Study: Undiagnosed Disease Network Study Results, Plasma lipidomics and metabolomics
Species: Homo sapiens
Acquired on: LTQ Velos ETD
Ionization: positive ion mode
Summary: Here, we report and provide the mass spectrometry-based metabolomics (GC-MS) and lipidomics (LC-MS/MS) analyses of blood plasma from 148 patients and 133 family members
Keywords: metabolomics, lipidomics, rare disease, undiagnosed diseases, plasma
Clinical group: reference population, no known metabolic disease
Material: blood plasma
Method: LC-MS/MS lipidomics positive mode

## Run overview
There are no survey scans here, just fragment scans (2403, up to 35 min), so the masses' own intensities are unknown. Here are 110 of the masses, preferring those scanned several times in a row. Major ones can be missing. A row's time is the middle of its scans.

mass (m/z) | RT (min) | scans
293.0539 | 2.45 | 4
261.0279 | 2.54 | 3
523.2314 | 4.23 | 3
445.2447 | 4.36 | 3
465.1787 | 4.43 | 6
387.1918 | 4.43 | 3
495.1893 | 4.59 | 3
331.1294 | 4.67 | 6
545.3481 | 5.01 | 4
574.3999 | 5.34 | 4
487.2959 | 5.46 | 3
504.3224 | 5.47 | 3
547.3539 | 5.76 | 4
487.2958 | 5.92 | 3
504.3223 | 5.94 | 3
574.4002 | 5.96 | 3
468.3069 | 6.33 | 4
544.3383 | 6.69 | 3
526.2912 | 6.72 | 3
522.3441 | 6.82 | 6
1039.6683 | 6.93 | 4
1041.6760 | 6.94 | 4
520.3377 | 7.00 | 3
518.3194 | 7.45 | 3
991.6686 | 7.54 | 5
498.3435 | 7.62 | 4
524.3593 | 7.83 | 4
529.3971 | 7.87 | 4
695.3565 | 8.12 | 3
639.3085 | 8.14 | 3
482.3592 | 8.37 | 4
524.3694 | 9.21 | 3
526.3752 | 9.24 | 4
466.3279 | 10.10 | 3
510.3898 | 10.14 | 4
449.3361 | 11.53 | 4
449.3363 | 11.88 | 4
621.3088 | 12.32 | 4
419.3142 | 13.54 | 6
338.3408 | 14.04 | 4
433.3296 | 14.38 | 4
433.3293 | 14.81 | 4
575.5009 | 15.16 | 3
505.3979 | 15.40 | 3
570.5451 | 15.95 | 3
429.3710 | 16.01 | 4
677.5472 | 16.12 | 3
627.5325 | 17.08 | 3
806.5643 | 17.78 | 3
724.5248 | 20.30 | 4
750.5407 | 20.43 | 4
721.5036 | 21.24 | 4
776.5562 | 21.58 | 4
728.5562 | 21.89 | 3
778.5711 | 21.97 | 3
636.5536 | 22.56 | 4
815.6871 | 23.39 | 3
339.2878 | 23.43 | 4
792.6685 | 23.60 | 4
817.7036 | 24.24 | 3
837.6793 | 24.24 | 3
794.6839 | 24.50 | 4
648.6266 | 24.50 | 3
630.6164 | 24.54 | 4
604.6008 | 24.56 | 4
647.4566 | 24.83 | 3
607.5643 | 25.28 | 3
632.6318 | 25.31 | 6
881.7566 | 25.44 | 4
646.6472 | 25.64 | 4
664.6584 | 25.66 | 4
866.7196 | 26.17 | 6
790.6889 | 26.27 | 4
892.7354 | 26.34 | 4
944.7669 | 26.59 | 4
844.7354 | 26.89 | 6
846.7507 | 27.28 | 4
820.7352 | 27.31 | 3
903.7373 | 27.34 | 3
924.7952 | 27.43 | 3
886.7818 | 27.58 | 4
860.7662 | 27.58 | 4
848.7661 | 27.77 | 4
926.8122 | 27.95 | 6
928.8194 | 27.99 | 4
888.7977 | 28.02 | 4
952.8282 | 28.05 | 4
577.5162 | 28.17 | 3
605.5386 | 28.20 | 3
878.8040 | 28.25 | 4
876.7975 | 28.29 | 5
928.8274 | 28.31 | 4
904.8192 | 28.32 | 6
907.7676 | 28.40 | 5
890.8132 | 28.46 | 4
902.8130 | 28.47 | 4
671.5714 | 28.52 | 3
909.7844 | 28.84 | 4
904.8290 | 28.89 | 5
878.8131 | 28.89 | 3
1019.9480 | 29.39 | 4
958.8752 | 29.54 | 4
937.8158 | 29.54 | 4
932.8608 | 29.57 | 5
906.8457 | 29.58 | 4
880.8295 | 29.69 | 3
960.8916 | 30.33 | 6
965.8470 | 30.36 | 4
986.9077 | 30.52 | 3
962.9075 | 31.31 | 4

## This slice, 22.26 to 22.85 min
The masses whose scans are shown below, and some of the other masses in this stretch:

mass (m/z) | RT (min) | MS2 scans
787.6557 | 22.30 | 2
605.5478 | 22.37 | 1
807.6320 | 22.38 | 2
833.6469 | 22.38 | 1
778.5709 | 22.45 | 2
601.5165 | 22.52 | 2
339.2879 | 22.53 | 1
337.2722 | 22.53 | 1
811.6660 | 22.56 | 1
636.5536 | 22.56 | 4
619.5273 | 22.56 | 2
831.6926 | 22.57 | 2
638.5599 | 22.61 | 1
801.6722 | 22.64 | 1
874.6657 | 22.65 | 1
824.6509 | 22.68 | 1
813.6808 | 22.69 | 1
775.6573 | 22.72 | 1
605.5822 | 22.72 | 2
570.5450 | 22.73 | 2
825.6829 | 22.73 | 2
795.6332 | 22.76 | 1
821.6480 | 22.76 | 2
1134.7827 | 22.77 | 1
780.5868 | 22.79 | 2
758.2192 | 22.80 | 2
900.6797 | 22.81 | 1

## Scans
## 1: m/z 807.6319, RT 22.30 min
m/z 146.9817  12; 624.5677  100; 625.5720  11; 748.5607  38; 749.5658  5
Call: Tentatively the lipid SM 40:2;O2 (C45H89N2O6P, [M+Na]+). Confidence 0.51.
Annotated peaks: 146.9817 = C2H5NaO4P+; 748.5607 = C42H80NNaO6P+

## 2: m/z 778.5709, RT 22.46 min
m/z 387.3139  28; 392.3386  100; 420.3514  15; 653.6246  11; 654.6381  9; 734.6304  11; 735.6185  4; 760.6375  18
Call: Tentative composition C45H81NO7P+. A better scan would help confirm this.

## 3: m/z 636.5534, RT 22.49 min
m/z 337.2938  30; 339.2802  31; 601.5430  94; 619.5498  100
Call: Tentative composition C39H74NO5+. Confidence 0.82.
Annotated peaks: 601.5430 = C39H71NO3+•; 619.5498 = C39H73NO4+•

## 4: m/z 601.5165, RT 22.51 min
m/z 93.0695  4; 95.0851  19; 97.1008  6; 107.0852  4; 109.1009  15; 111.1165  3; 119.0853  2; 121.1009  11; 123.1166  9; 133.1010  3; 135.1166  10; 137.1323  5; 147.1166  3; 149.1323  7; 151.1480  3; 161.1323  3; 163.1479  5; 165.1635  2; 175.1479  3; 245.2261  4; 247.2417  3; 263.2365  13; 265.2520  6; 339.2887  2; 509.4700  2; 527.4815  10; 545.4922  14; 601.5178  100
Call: Tentative composition C39H69O4+. Confidence 0.85.
Annotated peaks: 93.0695 = C7H9+; 95.0851 = C7H11+; 97.1008 = C7H13+; 107.0852 = C8H11+; 109.1009 = C8H13+; 111.1165 = C8H15+; 119.0853 = C9H11+; 121.1009 = C9H13+; 123.1166 = C9H15+; 133.1010 = C10H13+; 135.1166 = C10H15+; 137.1323 = C10H17+; 147.1166 = C11H15+; 149.1323 = C11H17+; 151.1480 = C11H19+; 161.1323 = C12H17+; 163.1479 = C12H19+; 165.1635 = C12H21+; 175.1479 = C13H19+; 245.2261 = C18H29+; 247.2417 = C18H31+; 263.2365 = C18H31O+; 265.2520 = C18H33O+; 339.2887 = C21H39O3+; 509.4700 = C36H61O+; 527.4815 = C36H63O2+; 545.4922 = C36H65O3+; 601.5178 = C39H69O4+ precursor

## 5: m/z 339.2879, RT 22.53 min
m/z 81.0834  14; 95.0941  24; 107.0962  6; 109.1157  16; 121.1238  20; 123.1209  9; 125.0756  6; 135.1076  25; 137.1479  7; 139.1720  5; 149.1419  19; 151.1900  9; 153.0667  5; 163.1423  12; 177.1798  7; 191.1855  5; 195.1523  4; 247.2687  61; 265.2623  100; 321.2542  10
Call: Ion formula C21H39O3+; adduct and structure open. A better scan would help confirm this.

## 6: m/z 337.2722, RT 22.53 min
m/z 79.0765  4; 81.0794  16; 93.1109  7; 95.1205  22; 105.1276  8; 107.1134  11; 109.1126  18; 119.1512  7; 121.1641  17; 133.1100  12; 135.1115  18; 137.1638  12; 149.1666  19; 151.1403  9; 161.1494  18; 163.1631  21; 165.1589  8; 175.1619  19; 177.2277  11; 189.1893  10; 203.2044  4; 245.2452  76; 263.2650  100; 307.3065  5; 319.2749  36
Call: Tentative composition C21H37O3+. A better scan would help confirm this.

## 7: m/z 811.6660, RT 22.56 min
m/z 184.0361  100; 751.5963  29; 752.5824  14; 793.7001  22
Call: Tentative composition C47H92N2O6P+. A better scan would help confirm this. Confidence 0.79.
Annotated peaks: 184.0361 = C4H11NO5P+; 751.5963 = C45H84O6P+

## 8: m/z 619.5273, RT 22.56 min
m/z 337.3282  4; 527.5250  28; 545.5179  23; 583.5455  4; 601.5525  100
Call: Likely inorganic or metal-containing ion. Confidence 0.80.

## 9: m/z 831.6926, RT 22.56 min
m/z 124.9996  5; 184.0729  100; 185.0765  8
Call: C47H96N2O7P+; most likely C47H95N2O7P as [M+H]+. No structure assigned. Confidence 0.85.
Annotated peaks: 124.9996 = C2H6O4P+; 184.0729 = C5H15NO4P+

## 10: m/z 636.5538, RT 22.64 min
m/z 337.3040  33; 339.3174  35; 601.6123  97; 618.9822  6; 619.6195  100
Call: Tentative composition C39H74NO5+. A better scan would help confirm this. Some main peaks are unassigned, so the spectrum may be mixed.

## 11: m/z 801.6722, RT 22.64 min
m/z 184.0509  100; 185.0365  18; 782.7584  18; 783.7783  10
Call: Tentatively the lipid SM 41:2;O2 (C46H91N2O6P, [M+H]+). What was isolated is the M+2 isotope of that ion. Confidence 0.64.

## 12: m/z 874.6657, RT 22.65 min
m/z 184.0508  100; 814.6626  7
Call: Likely the lipid PC O-44:7 (C52H92NO7P, [M+H]+). A better scan would help confirm this. Confidence 0.71.

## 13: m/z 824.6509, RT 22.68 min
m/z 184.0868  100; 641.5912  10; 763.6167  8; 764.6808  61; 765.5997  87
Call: C48H91NO7P+; most likely C48H90NO7P as [M+H]+. No structure assigned. A better scan would help confirm this. Confidence 0.81.
Annotated peaks: 184.0868 = C13H12O+•; 765.5997 = C45H84NO6P+•

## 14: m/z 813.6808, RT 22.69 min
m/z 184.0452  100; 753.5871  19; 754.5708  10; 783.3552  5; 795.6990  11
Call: Ion formula C47H94N2O6P+; adduct and structure open. A better scan would help confirm this.

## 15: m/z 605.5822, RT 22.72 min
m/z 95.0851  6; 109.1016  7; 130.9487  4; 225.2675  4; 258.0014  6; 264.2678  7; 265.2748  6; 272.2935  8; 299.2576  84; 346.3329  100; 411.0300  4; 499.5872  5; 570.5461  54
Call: Mass differences fit H2O + NH3 to 570.5461. Small ions: 95.0851 C7H11+.

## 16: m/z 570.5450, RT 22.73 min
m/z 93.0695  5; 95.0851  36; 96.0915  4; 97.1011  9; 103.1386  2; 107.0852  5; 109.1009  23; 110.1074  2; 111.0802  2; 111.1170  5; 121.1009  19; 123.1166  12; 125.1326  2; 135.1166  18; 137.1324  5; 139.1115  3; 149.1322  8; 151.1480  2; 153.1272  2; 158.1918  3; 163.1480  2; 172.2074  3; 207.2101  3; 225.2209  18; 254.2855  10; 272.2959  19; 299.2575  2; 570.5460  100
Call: Tentative composition C35H72NO4+. A better scan would help confirm this. Confidence 0.72.
Annotated peaks: 93.0695 = C7H9+; 95.0851 = C7H11+; 97.1011 = C7H13+; 107.0852 = C8H11+; 109.1009 = C8H13+; 111.0802 = C7H11O+; 111.1170 = C8H15+; 121.1009 = C9H13+; 123.1166 = C9H15+; 125.1326 = C9H17+; 135.1166 = C10H15+; 137.1324 = C10H17+; 139.1115 = C9H15O+; 149.1322 = C11H17+; 151.1480 = C11H19+; 153.1272 = C10H17O+; 163.1480 = C12H19+; 207.2101 = C15H27+; 225.2209 = C15H29O+; 299.2575 = C18H35O3+; 570.5460 = C35H72NO4+ precursor

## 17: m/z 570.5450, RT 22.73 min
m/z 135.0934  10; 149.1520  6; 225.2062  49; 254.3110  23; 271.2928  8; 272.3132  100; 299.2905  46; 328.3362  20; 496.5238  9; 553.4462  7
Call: Tentative composition C35H72NO4+. A better scan would help confirm this.

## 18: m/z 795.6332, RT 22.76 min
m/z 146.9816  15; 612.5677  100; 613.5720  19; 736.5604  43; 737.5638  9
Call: C44H89N2NaO6P+; most likely C44H89N2O6P as [M+Na]+. No structure assigned. Confidence 0.78. Likely class: Sphingolipids.
Annotated peaks: 146.9816 = C2H5NaO4P+; 736.5604 = C41H80NNaO6P+

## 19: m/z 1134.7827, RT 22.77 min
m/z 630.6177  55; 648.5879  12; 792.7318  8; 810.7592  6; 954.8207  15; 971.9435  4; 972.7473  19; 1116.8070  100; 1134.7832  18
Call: Tentative composition C60H112NO18+. A better scan would help confirm this.

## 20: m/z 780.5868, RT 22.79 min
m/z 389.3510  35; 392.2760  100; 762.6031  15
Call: Ion formula C45H83NO7P+; adduct and structure open. A better scan would help confirm this.

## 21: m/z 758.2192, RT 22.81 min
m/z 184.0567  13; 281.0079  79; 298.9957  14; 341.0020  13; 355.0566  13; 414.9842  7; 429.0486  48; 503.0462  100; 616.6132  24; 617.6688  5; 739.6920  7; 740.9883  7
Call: Likely siloxane background ion. A better scan would help confirm this. Confidence 0.93.

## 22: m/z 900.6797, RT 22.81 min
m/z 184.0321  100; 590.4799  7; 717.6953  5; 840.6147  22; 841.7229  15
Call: Tentative composition C54H95NO7P+. A better scan would help confirm this.

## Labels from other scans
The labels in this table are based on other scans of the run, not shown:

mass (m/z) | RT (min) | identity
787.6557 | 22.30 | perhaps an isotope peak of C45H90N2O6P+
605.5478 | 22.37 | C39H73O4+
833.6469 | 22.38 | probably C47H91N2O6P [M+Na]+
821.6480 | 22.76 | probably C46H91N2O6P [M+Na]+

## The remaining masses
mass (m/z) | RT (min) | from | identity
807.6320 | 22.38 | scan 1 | tentatively SM 40:2;O2, C45H89N2O6P [M+Na]+
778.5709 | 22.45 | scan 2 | tentatively C45H81NO7P+
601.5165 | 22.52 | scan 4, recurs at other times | tentatively C39H69O4+ (perhaps background, or a peak's tail)
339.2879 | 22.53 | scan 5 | probably C21H39O3+
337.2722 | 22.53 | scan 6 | tentatively C21H37O3+
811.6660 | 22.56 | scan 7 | tentatively C47H92N2O6P+
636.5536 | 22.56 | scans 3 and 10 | tentatively C39H74NO5+
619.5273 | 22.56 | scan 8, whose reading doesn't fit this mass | unknown
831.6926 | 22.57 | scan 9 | probably C47H95N2O7P [M+H]+
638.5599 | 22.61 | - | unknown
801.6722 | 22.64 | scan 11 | perhaps an isotope peak of C46H92N2O6P+
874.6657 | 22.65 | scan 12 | likely PC O-44:7, C52H92NO7P [M+H]+
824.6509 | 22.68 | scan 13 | probably C48H90NO7P [M+H]+
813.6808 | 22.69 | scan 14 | probably C47H94N2O6P+
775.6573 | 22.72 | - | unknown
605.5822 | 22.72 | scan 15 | unknown
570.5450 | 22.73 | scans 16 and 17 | tentatively C35H72NO4+
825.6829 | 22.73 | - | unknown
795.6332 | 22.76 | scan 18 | probably C44H89N2O6P [M+Na]+
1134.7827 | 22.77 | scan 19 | tentatively C60H112NO18+
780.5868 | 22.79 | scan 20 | probably C45H83NO7P+
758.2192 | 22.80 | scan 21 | probably a siloxane background ion
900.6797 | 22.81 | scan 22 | tentatively C54H95NO7P+